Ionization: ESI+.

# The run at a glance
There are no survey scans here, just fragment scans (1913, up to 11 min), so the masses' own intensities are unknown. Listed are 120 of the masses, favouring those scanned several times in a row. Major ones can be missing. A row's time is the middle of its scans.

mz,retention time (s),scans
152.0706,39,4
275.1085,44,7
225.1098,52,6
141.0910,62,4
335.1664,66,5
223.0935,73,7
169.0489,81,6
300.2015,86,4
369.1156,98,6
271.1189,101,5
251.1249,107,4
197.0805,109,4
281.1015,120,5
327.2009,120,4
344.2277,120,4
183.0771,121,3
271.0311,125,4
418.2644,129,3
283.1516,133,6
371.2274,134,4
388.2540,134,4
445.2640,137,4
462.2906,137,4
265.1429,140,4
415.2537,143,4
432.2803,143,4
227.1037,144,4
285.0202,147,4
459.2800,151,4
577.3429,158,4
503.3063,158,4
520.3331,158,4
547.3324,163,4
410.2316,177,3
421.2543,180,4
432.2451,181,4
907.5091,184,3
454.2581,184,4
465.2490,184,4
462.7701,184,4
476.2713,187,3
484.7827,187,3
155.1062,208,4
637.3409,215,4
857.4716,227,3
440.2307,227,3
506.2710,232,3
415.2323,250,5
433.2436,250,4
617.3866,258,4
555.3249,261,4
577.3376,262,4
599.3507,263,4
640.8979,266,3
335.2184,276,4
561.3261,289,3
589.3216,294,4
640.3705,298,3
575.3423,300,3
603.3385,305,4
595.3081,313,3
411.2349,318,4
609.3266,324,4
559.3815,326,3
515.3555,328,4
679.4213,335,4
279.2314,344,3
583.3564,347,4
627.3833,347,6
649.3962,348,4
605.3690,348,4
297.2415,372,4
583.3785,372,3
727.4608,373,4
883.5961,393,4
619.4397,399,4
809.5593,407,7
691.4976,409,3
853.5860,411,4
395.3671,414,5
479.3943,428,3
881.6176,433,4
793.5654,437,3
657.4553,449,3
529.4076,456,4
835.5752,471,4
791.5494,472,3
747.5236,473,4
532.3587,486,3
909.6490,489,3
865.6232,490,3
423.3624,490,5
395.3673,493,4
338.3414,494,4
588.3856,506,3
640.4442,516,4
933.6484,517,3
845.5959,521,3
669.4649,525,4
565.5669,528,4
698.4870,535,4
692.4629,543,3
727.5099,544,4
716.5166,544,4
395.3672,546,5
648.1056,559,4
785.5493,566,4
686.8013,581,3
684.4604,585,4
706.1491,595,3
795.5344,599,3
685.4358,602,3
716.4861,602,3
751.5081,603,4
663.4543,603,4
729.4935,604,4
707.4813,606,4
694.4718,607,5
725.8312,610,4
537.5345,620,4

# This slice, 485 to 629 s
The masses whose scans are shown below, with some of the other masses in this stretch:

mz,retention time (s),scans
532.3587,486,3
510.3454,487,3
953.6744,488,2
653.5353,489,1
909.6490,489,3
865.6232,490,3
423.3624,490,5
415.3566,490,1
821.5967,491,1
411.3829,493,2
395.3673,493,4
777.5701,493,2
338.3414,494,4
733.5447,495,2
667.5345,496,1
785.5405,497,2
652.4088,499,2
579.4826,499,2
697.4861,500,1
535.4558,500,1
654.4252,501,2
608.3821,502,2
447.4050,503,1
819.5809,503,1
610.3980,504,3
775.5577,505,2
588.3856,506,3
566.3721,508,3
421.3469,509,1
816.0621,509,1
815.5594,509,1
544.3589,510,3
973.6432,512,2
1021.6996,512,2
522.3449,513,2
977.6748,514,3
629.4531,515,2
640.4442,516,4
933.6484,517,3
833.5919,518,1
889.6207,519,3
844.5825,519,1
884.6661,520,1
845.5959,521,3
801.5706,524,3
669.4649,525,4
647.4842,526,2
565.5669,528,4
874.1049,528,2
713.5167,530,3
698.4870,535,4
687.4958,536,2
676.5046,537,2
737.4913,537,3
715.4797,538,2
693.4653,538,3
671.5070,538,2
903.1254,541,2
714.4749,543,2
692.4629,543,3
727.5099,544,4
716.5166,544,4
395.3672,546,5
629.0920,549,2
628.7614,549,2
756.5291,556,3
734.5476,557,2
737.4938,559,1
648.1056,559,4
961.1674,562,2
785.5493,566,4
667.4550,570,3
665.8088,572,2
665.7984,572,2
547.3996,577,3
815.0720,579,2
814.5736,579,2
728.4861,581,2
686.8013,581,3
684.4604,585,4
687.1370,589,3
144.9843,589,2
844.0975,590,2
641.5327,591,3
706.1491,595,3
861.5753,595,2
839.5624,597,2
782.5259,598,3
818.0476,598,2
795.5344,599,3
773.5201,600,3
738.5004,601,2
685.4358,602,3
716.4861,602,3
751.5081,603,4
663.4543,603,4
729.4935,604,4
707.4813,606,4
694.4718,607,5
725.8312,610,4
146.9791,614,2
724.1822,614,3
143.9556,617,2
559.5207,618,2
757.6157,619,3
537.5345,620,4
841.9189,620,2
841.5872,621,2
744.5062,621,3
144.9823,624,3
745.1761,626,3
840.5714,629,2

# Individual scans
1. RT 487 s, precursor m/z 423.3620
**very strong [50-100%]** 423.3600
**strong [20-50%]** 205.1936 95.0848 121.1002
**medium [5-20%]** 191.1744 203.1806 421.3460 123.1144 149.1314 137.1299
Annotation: Composition C30H47O+; not identified further.

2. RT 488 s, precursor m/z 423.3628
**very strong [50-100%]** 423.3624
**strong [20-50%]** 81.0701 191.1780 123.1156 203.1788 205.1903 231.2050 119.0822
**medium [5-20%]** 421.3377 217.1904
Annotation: Tentative composition C30H47O+.

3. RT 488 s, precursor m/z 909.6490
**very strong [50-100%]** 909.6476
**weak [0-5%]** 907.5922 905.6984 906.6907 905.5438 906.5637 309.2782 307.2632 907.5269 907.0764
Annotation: Tentative composition C46H94NaO15+. This ion alone may not settle the call.

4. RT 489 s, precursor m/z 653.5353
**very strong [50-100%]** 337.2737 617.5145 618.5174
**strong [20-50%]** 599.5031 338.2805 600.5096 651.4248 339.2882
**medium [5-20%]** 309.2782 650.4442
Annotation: Tentative composition C39H73O7+.
Peak formulas, by exact mass: 309.2782: C20H37O2+; 337.2737: C21H37O3+; 339.2882: C21H39O3+; 599.5031: C39H67O4+ (loss of 3 H2O); 600.5096: C39H68O4+•; 617.5145: C39H69O5+ (loss of 2 H2O)

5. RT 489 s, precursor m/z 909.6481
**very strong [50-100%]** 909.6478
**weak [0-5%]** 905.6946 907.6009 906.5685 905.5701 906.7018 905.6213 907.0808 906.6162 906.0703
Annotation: Tentative composition C46H94NaO15+. This ion alone may not settle the call.

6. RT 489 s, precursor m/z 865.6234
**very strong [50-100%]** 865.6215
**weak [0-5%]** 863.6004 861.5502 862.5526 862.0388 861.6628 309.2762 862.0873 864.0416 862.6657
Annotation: Tentative composition C44H90NaO14+. This ion alone may not settle the call.

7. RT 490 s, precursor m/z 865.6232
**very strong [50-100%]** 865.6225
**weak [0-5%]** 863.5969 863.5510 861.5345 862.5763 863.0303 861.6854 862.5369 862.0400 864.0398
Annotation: Tentative composition C44H90NaO14+. This ion alone may not settle the call.

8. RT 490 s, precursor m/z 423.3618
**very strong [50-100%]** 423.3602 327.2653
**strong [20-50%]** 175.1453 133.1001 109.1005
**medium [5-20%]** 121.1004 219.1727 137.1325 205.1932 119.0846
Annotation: Tentative composition C30H47O+.

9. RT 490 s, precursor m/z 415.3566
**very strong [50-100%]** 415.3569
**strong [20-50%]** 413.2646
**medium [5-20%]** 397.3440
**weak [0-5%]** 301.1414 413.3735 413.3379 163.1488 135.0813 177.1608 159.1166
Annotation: Tentative composition C28H47O2+.

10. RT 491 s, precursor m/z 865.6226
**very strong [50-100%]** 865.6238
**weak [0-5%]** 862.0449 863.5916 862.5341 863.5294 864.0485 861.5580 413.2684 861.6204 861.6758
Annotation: Tentative composition C44H90NaO14+. This ion alone may not settle the call.

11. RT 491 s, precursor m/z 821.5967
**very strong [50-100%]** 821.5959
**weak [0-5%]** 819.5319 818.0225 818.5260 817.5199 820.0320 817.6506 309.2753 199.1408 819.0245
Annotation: Tentative composition C42H86NaO13+. This ion alone may not settle the call.

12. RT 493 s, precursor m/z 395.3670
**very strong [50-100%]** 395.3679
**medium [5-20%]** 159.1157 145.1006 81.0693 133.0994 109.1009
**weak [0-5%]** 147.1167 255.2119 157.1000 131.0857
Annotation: Tentative composition C29H47+. (p = 0.88). Class: Steroids and steroid derivatives.
Ranked candidates: 0.19 Ikshusterol, CCC(CCC(C)C1CCC2C3C(O)C=C4CC(O)CCC4(C)C3CCC12C)C(C)C as [M+H-2H2O]+; 0.04 Stigmast-4-ene-3,6-diol, CCC(CCC(C)C1CCC2C3CC(O)C4=CC(O)CCC4(C)C3CCC12C)C(C)C as [M+H-2H2O]+; 0.04 CCC(CCC(C)C1CCC2C3C=CC4=CC=CCC4(C)C3CCC12C)C(C)C as [M+H]+; 0.73 not listed
Peak formulas, by exact mass: 81.0693: C6H9+; 109.1009: C8H13+; 131.0857: C10H11+; 145.1006: C11H13+; 147.1167: C11H15+; 157.1000: C12H13+; 159.1157: C12H15+; 395.3679: C29H47+ precursor

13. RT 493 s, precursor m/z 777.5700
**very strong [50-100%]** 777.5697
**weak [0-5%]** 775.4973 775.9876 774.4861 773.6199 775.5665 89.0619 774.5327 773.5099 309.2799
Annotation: Composition C40H82NaO12+; not identified further. This ion alone may not settle the call.

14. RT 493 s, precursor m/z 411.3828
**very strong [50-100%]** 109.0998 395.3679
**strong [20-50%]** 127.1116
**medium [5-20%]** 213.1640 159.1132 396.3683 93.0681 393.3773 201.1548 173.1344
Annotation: Tentative composition C26H51O3+.

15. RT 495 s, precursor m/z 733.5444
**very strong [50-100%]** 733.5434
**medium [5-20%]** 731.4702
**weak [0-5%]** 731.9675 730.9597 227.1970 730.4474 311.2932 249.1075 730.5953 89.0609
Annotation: Tentative composition C38H78NaO11+. This ion alone may not settle the call.

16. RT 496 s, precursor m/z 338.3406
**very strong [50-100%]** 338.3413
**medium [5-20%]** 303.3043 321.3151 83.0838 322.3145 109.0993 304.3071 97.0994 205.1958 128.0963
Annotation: A weak lead: FA 22:1 amide, C22H43NO, [M+H]+.

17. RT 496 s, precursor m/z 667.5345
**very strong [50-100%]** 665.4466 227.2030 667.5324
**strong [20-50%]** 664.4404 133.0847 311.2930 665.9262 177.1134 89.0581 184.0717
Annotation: Tentative composition C36H75O10+. A better scan would help confirm this. Much of the strong signal is not assigned to this ion.

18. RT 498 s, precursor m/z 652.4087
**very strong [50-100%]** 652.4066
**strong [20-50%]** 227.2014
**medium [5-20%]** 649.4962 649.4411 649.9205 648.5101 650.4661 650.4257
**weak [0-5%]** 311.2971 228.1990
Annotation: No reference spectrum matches. Formula: undetermined.

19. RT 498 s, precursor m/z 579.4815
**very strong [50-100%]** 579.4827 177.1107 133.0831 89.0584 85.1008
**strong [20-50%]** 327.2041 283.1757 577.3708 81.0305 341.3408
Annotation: Tentative composition C32H67O8+.

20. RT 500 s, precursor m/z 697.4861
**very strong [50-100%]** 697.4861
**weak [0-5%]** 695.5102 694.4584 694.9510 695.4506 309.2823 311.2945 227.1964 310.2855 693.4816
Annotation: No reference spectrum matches. Formula: undetermined.

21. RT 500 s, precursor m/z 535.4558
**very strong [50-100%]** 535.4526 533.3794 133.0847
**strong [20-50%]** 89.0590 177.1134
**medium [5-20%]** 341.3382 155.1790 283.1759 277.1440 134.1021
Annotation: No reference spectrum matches. Formula: undetermined. Small ions: 155.1790 C11H23+, 89.0590 C4H9O2+.

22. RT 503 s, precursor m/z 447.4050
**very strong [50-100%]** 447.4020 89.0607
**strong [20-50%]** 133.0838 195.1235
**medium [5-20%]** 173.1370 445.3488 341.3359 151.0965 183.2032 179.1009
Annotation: Tentative composition C26H55O5+. A better scan would help confirm this.

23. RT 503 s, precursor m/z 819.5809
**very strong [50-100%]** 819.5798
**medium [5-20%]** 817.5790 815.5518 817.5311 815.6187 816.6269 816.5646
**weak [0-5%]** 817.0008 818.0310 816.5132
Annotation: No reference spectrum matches. Formula: undetermined.

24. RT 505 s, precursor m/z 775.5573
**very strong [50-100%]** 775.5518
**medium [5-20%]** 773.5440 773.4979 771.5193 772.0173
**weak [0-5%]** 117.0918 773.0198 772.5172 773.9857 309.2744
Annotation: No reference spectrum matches. Formula: undetermined.

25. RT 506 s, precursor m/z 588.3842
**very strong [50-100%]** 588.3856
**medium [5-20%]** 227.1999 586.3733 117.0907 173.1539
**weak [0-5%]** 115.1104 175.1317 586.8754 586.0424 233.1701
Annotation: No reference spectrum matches. Formula: undetermined. Small ions: 173.1539 C10H21O2+, 117.0907 C6H13O2+.

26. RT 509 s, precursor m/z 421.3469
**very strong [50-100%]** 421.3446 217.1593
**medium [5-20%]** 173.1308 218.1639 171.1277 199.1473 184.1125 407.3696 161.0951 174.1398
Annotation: Tentative composition C30H45O+.

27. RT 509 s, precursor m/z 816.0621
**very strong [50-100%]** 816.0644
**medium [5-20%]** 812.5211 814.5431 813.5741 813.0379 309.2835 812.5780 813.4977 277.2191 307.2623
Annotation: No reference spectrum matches. Formula: undetermined.

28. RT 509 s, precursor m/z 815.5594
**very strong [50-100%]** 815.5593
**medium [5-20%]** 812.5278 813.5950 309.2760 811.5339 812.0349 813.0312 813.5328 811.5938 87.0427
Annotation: Tentative composition C42H82NNaO10P+. What was isolated is the M+1 isotope of that ion.

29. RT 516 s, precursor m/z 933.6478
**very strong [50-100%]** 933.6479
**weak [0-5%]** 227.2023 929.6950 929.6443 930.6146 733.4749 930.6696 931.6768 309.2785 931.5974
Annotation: Tentative composition C48H94NaO15+. This ion alone may not settle the call.

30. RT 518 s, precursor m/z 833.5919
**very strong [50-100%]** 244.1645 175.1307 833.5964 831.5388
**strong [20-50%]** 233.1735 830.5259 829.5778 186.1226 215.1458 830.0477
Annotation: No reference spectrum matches. Formula: undetermined.

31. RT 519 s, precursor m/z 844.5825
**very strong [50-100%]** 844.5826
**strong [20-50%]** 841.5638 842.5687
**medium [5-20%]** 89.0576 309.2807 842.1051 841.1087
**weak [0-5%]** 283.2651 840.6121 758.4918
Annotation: Tentative composition C47H84NNaO8P+. This ion alone may not settle the call.

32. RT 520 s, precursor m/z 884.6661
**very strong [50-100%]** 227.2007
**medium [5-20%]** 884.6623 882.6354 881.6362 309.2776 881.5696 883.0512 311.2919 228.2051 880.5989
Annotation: Tentative composition C46H94NO14+. (p = 0.58).
Peak formulas, by exact mass: 227.2007: C14H27O2+; 309.2776: C20H37O2+; 884.6623: C46H94NO14+ precursor

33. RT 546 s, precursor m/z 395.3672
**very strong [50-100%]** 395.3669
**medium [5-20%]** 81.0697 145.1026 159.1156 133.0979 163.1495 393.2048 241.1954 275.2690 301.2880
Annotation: Tentative composition C29H47+.

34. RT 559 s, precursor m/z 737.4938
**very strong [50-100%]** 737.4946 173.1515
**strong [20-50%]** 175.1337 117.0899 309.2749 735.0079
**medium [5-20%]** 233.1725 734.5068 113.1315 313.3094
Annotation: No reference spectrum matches. Formula: undetermined. Small ions: 113.1315 C8H17+.

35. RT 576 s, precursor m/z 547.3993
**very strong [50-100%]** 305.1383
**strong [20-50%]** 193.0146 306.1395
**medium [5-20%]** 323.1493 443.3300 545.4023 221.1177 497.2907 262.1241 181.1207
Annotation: Composition C33H55O6+; not identified further. A better scan would help confirm this. (p = 0.95).
Ranked candidates for C33H54O6 [M+H]+: 0.17 Tris(2-ethylhexyl)trimellitate, CCCCC(CC)COC(=O)c1ccc(C(=O)OCC(CC)CCCC)c(C(=O)OCC(CC)CCCC)c1; 0.10 trioctyl benzene-1,2,4-tricarboxylate, CCCCCCCCOC(=O)c1ccc(C(=O)OCCCCCCCC)c(C(=O)OCCCCCCCC)c1; 0.73 not listed
Peak formulas, by exact mass: 221.1177: C13H17O3+; 305.1383: C17H21O5+; 323.1493: C17H23O6+; 443.3300: C32H43O+

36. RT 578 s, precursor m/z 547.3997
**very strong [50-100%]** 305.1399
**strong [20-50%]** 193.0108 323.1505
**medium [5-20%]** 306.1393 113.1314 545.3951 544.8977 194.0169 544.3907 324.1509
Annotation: Composition C33H55O6+; not identified further. A better scan would help confirm this.

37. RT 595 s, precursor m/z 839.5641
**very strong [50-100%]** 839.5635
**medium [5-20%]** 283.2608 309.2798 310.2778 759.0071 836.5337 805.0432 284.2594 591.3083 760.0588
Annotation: Tentative composition C48H80NaO10+.

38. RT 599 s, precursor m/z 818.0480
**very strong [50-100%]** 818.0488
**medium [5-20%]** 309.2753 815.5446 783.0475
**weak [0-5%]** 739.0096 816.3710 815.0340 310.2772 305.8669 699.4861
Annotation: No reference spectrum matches. Formula: undetermined.

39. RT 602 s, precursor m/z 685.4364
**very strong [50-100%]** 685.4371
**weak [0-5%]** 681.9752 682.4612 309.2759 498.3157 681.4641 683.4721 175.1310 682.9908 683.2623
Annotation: Composition C42H63NaO4P+; not identified further. This ion alone may not settle the call.

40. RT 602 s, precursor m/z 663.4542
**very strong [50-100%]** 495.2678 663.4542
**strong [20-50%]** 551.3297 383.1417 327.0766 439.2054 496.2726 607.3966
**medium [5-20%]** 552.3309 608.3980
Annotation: Composition C42H64O4P+; not identified further. A better scan would help confirm this.

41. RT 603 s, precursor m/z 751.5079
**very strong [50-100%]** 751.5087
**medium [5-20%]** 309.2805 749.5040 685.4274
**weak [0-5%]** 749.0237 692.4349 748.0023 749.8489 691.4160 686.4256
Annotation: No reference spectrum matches. Formula: undetermined. Precursor loses C3H9N to 692.4349.

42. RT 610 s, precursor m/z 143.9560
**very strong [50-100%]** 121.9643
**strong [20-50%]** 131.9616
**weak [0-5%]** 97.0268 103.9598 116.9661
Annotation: Reads as inorganic or metal-containing ion. A better scan would help confirm this. (p = 0.56)

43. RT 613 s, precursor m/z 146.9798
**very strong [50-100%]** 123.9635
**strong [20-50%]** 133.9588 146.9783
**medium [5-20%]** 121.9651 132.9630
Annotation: Reads as inorganic or metal-containing ion. (p = 0.80)

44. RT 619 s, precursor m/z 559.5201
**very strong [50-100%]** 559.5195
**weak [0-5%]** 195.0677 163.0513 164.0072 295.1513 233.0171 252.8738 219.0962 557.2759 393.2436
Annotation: Tentative composition C34H68N2NaO2+. This ion alone may not settle the call.

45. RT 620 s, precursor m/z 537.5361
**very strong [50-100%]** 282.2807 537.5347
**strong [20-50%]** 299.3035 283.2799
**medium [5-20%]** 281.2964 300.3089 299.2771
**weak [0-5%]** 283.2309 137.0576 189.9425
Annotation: Composition C34H69N2O2+; not identified further. A better scan would help confirm this.

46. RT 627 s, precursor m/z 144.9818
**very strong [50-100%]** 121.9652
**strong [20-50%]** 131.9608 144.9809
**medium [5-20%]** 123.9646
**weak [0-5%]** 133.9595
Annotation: Reads as inorganic or metal-containing ion. (p = 0.80)

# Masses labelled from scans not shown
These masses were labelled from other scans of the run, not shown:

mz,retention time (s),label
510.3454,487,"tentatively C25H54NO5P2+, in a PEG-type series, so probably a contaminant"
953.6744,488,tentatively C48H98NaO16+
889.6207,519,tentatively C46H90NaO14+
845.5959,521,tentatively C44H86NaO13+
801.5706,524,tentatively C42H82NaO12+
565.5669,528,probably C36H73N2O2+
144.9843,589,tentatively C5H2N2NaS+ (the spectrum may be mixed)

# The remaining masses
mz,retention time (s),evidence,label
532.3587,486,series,"probably a PEG-type polymer or detergent, in a series with steps of C2H4O"
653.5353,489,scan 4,tentatively C39H73O7+
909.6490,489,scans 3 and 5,tentatively C46H94NaO15+
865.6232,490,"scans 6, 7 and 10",tentatively C44H90NaO14+
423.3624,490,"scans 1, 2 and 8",probably C30H47O+
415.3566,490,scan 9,tentatively C28H47O2+
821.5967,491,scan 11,tentatively C42H86NaO13+
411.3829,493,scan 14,tentatively C26H51O3+
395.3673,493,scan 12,tentatively C29H47+
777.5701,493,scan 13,probably C40H82NaO12+
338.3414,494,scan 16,"tentatively FA 22:1 amide, C22H43NO [M+H]+, usually a lab contaminant"
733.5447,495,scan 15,tentatively C38H78NaO11+
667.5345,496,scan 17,tentatively C36H75O10+ (the spectrum may be mixed)
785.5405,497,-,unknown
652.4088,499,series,"probably a PEG-type polymer or detergent, in a series with steps of C2H4O"
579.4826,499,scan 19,tentatively C32H67O8+
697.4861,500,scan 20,unknown
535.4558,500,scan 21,unknown
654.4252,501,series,"probably a PEG-type polymer or detergent, in a series with steps of C2H4O"
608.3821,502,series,"probably a PEG-type polymer or detergent, in a series with steps of C2H4O"
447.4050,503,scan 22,tentatively C26H55O5+
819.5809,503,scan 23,unknown
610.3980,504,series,"probably a PEG-type polymer or detergent, in a series with steps of C2H4O"
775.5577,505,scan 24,unknown
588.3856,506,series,"probably a PEG-type polymer or detergent, in a series with steps of C2H4O"
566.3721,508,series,"probably a PEG-type polymer or detergent, in a series with steps of C2H4O"
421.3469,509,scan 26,tentatively C30H45O+
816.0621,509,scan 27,unknown
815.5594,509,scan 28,perhaps an isotope peak of C42H82NNaO10P+
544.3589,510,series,"probably a PEG-type polymer or detergent, in a series with steps of C2H4O"
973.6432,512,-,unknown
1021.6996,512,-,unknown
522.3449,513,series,"probably a PEG-type polymer or detergent, in a series with steps of C2H4O"
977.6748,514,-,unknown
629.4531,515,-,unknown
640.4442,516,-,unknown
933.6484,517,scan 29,tentatively C48H94NaO15+
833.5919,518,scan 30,unknown
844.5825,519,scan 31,tentatively C47H84NNaO8P+
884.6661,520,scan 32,tentatively C46H94NO14+
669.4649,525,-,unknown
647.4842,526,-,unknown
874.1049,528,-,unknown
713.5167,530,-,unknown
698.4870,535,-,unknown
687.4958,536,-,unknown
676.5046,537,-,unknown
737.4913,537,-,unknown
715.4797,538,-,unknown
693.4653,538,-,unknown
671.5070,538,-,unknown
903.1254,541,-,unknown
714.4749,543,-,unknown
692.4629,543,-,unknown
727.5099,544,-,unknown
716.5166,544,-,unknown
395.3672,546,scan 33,tentatively C29H47+
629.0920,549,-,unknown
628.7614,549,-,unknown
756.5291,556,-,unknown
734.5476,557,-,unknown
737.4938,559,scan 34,unknown
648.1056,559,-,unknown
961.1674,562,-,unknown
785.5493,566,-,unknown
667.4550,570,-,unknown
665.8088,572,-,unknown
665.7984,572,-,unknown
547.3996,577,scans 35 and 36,probably C33H55O6+
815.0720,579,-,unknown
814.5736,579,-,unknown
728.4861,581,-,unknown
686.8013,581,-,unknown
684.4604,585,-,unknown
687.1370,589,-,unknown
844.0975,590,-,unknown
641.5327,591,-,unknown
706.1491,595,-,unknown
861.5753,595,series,"probably a PEG-type polymer or detergent, in a series with steps of C2H4O"
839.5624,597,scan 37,"tentatively C48H80NaO10+, in a PEG-type series, so probably a contaminant"
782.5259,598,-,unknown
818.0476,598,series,"probably a PEG-type polymer or detergent, in a series with steps of C2H4O"
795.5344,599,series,"probably a PEG-type polymer or detergent, in a series with steps of C2H4O"
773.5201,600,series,"probably a PEG-type polymer or detergent, in a series with steps of C2H4O"
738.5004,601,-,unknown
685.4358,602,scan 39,probably C42H63NaO4P+
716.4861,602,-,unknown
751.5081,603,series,"probably a PEG-type polymer or detergent, in a series with steps of C2H4O"
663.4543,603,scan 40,"probably C42H64O4P+, in a PEG-type series, so probably a contaminant"
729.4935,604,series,"probably a PEG-type polymer or detergent, in a series with steps of C2H4O"
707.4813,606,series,"probably a PEG-type polymer or detergent, in a series with steps of C2H4O"
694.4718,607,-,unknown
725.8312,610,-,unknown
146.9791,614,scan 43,probably an inorganic or metal-containing ion
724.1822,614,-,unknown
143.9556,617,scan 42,probably an inorganic or metal-containing ion
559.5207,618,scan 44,tentatively C34H68N2NaO2+
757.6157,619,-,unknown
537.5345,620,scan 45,probably C34H69N2O2+
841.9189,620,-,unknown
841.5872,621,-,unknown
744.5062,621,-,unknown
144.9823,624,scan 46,probably an inorganic or metal-containing ion
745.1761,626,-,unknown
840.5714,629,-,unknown